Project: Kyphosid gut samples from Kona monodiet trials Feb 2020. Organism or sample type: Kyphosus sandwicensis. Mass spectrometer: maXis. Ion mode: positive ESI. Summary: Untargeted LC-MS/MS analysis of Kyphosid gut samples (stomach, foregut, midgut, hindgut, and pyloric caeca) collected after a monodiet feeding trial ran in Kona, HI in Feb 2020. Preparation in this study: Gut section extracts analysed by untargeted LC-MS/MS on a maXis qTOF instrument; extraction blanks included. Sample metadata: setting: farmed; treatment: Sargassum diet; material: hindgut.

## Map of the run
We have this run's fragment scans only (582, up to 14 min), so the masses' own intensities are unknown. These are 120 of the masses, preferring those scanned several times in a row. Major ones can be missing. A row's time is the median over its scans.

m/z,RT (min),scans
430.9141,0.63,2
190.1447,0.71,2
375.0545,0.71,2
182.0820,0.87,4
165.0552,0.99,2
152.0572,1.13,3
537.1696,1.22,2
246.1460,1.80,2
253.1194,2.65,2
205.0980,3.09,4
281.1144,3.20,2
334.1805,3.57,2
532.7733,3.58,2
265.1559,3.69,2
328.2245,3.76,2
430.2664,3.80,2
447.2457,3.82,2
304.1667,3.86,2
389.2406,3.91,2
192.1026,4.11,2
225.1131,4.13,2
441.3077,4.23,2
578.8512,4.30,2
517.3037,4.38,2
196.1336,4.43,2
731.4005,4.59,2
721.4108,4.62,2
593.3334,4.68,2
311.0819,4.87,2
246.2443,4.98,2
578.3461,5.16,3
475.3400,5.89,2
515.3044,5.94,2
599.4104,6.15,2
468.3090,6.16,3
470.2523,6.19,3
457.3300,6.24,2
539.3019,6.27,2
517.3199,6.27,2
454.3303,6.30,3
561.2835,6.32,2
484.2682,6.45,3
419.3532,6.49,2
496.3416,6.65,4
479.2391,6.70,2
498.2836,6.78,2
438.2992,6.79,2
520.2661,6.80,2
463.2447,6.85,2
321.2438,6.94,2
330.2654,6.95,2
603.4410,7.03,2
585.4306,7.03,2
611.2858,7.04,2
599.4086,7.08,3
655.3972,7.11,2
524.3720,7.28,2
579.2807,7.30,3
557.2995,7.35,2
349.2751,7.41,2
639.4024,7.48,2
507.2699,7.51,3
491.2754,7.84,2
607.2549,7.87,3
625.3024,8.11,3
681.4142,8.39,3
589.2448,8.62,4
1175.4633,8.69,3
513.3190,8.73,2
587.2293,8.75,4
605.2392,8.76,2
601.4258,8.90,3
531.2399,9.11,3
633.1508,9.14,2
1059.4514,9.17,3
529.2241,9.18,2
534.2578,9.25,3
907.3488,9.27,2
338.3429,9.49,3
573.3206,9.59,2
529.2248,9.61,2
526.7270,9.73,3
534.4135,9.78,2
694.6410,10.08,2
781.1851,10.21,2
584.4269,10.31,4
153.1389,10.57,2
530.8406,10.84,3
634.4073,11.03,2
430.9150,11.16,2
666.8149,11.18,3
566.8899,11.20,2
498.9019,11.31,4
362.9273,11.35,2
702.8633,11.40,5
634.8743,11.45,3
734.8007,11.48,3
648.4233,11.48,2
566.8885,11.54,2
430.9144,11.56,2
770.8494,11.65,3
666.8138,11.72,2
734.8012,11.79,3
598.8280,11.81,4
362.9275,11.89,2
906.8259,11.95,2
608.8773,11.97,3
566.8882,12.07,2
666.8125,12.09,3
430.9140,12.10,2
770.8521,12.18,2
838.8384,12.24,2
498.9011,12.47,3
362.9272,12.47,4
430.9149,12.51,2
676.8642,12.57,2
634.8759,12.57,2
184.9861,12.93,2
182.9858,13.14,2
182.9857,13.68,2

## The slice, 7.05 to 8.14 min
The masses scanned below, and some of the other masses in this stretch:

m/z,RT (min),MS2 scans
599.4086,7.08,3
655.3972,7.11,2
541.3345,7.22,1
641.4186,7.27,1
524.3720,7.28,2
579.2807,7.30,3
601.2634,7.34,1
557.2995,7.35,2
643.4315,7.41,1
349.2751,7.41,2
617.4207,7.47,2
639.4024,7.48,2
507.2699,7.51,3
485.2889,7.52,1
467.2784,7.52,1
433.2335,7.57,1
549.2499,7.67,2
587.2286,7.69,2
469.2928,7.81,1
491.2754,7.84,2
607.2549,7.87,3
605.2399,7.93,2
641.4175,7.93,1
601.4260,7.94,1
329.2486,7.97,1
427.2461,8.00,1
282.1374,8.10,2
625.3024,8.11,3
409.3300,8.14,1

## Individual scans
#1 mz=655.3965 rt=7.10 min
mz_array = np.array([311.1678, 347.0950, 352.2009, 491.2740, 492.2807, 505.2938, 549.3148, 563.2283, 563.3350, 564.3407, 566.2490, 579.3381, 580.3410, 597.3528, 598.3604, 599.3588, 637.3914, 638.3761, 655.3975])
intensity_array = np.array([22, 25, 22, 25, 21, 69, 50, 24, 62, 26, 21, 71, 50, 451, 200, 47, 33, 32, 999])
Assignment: Candidate ion formulas, none certain: C37H55N2O8+, score 0.09.

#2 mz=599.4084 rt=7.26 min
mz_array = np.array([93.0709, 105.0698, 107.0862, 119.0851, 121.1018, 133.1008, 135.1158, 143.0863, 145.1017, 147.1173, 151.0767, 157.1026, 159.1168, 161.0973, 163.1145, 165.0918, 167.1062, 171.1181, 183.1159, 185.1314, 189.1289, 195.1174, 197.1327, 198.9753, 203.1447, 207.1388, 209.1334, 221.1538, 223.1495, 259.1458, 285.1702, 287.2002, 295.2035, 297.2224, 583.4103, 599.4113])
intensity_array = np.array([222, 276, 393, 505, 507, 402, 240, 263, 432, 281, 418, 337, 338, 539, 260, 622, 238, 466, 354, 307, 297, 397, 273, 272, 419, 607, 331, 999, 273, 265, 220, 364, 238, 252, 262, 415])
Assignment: Tentative composition C40H55O4+. A better scan would help confirm this. (p = 0.76)

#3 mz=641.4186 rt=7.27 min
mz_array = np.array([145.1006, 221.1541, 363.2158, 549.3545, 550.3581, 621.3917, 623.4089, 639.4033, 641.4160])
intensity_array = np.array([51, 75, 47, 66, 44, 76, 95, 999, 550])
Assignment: Tentative composition C40H58NaO5+. Another ion of the same compound would help confirm this.

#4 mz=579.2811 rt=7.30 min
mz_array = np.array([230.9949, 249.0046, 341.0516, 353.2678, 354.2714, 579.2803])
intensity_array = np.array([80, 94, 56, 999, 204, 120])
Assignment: Probably SQMG 16:0, C25H48O11S, as [M+Na]+. (p = 0.74)

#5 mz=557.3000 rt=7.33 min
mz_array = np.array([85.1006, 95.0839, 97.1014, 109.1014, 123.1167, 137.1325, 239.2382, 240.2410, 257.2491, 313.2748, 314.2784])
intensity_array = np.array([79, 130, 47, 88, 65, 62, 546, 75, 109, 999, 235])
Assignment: Elutes with scan 4, and the two masses fit one molecule, C25H48O11S, as [M+Na]+ there and [M+H]+ here. So this ion is probably C25H49O11S+.

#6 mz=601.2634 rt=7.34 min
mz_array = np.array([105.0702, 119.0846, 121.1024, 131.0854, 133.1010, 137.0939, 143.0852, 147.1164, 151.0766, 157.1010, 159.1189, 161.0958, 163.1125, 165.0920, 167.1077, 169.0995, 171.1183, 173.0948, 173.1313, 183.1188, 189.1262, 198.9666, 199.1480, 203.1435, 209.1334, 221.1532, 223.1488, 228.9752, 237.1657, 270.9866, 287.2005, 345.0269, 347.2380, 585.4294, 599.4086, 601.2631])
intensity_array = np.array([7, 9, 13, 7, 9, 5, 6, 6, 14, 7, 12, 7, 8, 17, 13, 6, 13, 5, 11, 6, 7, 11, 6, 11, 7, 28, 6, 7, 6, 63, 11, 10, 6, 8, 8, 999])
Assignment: Comes out with scan 4, and together they fit one molecule, C25H48O11S, as [M+Na]+ there and [M+2Na-H]+ here. Without that clue: Tentative composition C30H42NaO11+. (p = 0.86).
Candidates for C30H42O11 [M+Na]+, with the chance of each: C=C1C2CC(OC(C)=O)C3C4(C)C(OC(C)=O)CC(O)C(C)(C)C4C(OC(C)=O)C(OC(C)=O)C3(C2)C1OC(C)=O, p=5%; C=C1C(OC(C)=O)CC(OC(C)=O)C(C)(C)C(=O)C(OC(C)=O)CC23CC(C)(OC(C)=O)C(CCC12)C3OC(C)=O, p=5%; CC(=O)OC1C2=C(C)CCC(C(OC(C)=O)C3C4(OC(C)=O)COC4CC(OC(C)=O)C3(C)C1OC(C)=O)C2(C)C, p=4%; C=C1C(OC(C)=O)CC(OC(C)=O)C(C)(C)C=CC(C)C(=O)C2(OC(C)=O)CC(C)C(OC(C)=O)C2C1OC(C)=O, p=4%; other, p=82%

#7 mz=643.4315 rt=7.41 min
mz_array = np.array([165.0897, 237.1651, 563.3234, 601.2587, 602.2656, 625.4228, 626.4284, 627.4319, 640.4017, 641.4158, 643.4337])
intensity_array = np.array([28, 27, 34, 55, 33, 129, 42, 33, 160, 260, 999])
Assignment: C40H60NaO5+; most likely C40H60O5 as [M+Na]+. No structure assigned.

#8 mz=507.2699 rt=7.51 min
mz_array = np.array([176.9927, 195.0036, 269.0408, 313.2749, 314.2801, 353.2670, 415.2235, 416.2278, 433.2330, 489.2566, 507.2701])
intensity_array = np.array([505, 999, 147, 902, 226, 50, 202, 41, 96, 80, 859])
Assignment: Lipid LPG 16:0 (C22H45O9P, [M+Na]+); chains and positions are not fixed. (p = 0.92)

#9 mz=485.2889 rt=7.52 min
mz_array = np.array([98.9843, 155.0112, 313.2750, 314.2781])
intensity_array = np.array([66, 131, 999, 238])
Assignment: Comes out with scan 8, and the two masses fit one molecule, C22H45O9P, as [M+Na]+ there and [M+H]+ here. LPG 16:0, C22H45O9P, [M+H]+ (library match).

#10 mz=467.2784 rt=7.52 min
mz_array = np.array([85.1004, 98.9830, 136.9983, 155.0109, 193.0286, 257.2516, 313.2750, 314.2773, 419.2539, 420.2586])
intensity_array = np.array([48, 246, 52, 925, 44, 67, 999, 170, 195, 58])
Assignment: Probably LPG 16:0, C22H45O9P, as [M+H-H2O]+. (p = 0.85)

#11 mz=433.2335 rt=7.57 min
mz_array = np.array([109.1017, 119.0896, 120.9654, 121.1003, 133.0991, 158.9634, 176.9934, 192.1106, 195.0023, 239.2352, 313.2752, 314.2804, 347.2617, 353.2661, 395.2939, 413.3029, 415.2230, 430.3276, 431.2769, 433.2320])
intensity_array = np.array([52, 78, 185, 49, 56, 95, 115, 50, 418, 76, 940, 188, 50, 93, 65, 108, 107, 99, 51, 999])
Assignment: Ion formula C19H39NaO7P+; adduct and structure open.

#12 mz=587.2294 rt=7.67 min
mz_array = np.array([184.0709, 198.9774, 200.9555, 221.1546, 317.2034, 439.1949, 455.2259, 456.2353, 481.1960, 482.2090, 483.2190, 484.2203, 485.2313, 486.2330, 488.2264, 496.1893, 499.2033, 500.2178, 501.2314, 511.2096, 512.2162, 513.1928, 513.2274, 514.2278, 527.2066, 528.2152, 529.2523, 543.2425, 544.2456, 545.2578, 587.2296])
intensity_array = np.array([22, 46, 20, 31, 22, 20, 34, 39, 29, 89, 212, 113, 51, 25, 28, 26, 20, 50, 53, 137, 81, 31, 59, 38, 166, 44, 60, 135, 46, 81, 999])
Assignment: Neutral losses: C2H4O2 to 527.2066, C2H2O3 to 513.2274.

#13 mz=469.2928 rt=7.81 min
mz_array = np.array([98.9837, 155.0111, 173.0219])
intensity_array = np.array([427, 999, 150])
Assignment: Tentatively the lipid LPG O-16:1 (C22H45O8P, [M+H]+). (p = 0.69)

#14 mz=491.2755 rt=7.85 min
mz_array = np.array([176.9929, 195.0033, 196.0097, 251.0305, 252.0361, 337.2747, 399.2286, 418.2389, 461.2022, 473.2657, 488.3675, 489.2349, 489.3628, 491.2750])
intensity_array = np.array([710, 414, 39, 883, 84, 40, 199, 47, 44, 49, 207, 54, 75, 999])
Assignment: Appears at about the same time as scan 13, and the two masses fit one molecule, C22H45O8P, as [M+H]+ there and [M+Na]+ here. That would make the ion C22H45NaO8P+.

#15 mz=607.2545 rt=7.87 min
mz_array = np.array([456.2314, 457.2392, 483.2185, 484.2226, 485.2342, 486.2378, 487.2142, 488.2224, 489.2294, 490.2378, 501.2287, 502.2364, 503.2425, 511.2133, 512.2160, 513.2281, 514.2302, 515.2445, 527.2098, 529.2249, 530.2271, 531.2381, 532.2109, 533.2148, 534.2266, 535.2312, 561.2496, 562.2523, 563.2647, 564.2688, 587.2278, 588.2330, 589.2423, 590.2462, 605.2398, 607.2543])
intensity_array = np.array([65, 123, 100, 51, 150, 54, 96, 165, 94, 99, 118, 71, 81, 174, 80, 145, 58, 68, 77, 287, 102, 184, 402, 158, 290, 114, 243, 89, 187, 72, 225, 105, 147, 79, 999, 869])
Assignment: Neutral losses: H2O to 589.2423. C35H35N4O6+; most likely C35H34N4O6 as [M+H]+. No structure assigned. (p = 0.98).
Candidates for C35H34N4O6 [M+H]+, with the chance of each: C=Cc1c(C)c2cc3nc(cc4[nH]c(cc5nc(cc1[nH]2)C(C)=C5CCC(=O)O)c(C)c4C=CC(=O)O)C(CCC(=O)O)=C3C, p=29%; C=CC1=C(C)C2=NC1=CC1=NC(=CC3=NC(=C(CC(=O)OC)C4=NC(=C2)C(C)=C4CCC(=O)O)C(C(=O)O)=C3C)C(CC)=C1C (in silico), p=5%; other, p=66%

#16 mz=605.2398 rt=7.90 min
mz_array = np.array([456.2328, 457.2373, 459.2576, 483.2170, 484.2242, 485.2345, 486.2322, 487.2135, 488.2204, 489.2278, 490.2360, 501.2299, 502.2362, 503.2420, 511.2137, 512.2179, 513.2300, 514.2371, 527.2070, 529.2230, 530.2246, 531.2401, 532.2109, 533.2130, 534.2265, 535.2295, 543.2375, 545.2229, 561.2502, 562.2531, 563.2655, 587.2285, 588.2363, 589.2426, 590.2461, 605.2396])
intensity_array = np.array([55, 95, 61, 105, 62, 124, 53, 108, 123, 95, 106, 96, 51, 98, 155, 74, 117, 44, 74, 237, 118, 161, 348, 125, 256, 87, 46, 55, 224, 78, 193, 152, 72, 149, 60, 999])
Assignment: Neutral losses: H2O to 587.2285. C35H33N4O6+; most likely C35H32N4O6 as [M+H]+. No structure assigned. (p = 0.75).
Candidates for C35H32N4O6 [M+H]+, with the chance of each: C=Cc1c(C)c2cc3nc(c4c5[nH]c(cc6nc(cc1[nH]2)C(C)=C6CC)c(C)c5C(=O)C4(O)C(=O)OC)C(C=CC(=O)O)=C3C, p=16%; C=CC1=C(C)C2=CC3=NC(=CC4=NC(=CC5=NC(=CC1=N2)C(C)=C5CCC(=O)O)C(CCC(=O)O)=C4C)C(C)=C3C=CC(=O)O (in silico), p=8%; other, p=76%

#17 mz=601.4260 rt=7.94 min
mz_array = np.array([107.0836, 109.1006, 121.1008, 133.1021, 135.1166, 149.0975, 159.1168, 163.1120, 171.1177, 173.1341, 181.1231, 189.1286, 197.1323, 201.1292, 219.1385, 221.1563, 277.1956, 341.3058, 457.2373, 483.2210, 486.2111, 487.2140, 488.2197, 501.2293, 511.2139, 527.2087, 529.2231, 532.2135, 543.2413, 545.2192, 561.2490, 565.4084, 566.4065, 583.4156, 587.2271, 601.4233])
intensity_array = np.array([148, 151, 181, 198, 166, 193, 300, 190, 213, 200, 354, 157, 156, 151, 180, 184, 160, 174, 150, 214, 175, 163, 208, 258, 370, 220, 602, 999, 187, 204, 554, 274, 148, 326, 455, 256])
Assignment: Ion formula C40H57O4+; adduct and structure open. A better scan would help confirm this.

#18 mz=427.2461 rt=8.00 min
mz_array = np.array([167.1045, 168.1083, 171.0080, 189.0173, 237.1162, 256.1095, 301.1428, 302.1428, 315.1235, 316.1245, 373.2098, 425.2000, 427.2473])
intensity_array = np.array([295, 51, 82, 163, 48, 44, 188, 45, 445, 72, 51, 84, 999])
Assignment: Tentative composition C24H36NaO5+. A better scan would help confirm this.

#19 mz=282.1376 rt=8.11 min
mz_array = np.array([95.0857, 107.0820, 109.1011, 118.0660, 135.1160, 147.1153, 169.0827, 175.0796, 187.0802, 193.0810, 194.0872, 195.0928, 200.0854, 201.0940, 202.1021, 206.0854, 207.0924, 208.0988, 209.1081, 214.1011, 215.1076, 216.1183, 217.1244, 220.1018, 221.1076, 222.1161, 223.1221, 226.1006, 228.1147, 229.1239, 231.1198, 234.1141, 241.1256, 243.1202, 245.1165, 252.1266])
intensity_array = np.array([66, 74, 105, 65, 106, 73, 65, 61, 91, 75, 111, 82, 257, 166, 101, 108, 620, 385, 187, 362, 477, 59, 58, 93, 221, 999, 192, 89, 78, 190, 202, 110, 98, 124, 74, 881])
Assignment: Neutral losses: CH2O to 252.1266, C2H4O2 to 222.1161. Small ions: 109.1011 C8H13+, 95.0857 C7H11+.

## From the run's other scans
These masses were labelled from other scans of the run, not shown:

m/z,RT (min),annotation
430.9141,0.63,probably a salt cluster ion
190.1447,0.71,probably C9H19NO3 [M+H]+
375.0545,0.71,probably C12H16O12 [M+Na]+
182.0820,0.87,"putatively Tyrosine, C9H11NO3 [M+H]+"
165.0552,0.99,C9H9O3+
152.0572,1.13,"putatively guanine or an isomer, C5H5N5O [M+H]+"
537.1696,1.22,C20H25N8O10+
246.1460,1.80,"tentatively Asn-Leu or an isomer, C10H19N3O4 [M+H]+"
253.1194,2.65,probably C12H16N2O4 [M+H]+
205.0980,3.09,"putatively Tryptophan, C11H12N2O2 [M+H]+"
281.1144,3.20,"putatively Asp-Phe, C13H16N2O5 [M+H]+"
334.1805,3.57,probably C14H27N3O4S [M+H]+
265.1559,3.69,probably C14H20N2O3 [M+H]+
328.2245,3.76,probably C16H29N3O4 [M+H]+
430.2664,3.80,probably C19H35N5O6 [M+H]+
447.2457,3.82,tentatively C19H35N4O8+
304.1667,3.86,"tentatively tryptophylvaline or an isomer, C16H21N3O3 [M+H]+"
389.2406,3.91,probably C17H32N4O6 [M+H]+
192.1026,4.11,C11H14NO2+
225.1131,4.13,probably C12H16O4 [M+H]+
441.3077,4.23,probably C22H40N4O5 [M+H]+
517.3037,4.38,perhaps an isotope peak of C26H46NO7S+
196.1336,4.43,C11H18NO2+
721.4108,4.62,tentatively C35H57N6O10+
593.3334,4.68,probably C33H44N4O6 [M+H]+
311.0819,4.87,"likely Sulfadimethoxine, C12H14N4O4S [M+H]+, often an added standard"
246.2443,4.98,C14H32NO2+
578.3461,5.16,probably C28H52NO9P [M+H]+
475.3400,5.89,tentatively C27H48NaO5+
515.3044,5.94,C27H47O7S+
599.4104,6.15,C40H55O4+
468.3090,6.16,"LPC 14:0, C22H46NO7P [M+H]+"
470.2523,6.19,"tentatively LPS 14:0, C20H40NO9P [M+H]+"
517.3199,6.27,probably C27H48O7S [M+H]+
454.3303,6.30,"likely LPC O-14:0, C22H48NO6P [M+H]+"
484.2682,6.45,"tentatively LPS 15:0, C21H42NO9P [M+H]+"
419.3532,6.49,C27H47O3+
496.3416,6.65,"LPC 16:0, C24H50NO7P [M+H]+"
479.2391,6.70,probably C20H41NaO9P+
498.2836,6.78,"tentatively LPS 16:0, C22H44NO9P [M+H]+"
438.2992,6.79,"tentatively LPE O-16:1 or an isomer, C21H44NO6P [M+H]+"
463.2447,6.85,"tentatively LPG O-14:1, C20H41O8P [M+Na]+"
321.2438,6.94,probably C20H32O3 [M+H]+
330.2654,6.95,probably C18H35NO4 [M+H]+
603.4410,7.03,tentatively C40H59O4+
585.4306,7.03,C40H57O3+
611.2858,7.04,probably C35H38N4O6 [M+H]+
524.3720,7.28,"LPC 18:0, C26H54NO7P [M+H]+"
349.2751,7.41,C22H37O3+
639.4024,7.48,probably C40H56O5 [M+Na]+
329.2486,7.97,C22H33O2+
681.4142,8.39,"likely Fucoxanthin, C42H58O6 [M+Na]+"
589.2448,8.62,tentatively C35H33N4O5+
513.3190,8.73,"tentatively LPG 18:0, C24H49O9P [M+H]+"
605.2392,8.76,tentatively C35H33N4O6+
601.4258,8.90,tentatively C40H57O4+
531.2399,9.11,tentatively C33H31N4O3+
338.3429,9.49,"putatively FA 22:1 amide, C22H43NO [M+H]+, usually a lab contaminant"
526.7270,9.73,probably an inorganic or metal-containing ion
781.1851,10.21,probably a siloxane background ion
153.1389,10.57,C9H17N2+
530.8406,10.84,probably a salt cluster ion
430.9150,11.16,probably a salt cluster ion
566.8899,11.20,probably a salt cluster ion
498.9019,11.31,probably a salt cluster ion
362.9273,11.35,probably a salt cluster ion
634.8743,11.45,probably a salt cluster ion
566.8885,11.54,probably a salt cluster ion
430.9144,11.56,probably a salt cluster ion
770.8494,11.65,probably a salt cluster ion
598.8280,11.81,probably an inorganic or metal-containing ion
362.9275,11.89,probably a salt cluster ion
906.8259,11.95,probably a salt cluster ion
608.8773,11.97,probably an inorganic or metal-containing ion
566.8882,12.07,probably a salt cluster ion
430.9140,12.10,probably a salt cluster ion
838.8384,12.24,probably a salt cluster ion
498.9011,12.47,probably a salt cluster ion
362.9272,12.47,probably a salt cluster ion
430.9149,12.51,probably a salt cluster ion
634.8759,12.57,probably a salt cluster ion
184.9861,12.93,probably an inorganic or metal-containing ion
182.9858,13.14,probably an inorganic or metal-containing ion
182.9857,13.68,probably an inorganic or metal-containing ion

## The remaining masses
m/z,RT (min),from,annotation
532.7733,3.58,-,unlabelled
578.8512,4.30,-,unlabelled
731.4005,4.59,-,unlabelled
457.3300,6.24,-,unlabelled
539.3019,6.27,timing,probably [M+Na]+ of the molecule that gives 517.3199 (C27H48O7S)
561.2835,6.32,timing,probably [M+2Na-H]+ of the molecule that gives 517.3199 (C27H48O7S)
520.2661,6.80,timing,probably [M+Na]+ of the molecule that gives 498.2836 (tentatively LPS 16:0)
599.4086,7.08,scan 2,tentatively C40H55O4+
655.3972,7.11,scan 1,unlabelled
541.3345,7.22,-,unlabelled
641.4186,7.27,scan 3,tentatively C40H58NaO5+
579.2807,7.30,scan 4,"likely SQMG 16:0, C25H48O11S [M+Na]+"
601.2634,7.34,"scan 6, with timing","tentatively C30H42NaO11+, though it may just be [M+2Na-H]+ of the molecule that gives 579.2807 (likely SQMG 16:0)"
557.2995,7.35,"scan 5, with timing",probably [M+H]+ of the molecule that gives 579.2807 (likely SQMG 16:0)
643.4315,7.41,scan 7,probably C40H60O5 [M+Na]+
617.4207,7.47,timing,probably [M+H]+ of the molecule that gives 639.4024 (C40H56O5)
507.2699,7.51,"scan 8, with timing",probably [M+Na]+ of the molecule that gives 485.2889 (putatively LPG 16:0)
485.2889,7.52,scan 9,"putatively LPG 16:0, C22H45O9P [M+H]+"
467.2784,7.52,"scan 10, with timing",probably [M+H-H2O]+ of the molecule that gives 485.2889 (putatively LPG 16:0)
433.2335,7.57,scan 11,probably C19H39NaO7P+
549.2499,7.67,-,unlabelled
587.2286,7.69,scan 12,unlabelled
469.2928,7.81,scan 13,"tentatively LPG O-16:1, C22H45O8P [M+H]+"
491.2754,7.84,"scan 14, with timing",probably [M+Na]+ of the molecule that gives 469.2928 (tentatively LPG O-16:1)
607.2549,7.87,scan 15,probably C35H34N4O6 [M+H]+
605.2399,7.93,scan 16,probably C35H32N4O6 [M+H]+
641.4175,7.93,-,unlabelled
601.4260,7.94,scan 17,probably C40H57O4+
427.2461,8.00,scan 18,tentatively C24H36NaO5+
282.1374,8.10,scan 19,unlabelled
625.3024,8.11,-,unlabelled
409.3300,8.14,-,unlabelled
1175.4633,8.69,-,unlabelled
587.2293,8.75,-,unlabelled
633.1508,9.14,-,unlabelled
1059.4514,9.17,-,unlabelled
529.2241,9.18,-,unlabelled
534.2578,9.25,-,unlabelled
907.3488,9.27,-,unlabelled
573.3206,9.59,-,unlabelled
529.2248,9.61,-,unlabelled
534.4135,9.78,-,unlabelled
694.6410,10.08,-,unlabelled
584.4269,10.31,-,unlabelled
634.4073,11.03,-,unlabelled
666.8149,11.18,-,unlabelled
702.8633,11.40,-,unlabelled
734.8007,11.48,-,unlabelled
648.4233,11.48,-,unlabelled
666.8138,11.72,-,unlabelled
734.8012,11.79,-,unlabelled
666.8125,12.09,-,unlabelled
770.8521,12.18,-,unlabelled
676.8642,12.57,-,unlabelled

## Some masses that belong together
- At 6.27 min, 3 masses probably come from one molecule, C27H48O7S: 517.3199 [M+H]+, 539.3019 [M+Na]+ and 561.2835 [M+2Na-H]+.
- At 6.78 min, 2 masses probably come from one molecule, tentatively LPS 16:0 (C22H44NO9P): 498.2836 [M+H]+ and 520.2661 [M+Na]+.
- At 7.30 min, 2 masses probably come from one molecule, likely SQMG 16:0 (C25H48O11S): 579.2807 [M+Na]+ and 557.2995 [M+H]+.
- At 7.48 min, 2 masses probably come from one molecule, C40H56O5: 639.4024 [M+Na]+ and 617.4207 [M+H]+.
- At 7.52 min, 3 masses probably come from one molecule, putatively LPG 16:0 (C22H45O9P): 485.2889 [M+H]+, 507.2699 [M+Na]+ and 467.2784 [M+H-H2O]+.
- At 7.81 min, 2 masses probably come from one molecule, tentatively LPG O-16:1 (C22H45O8P): 469.2928 [M+H]+ and 491.2754 [M+Na]+.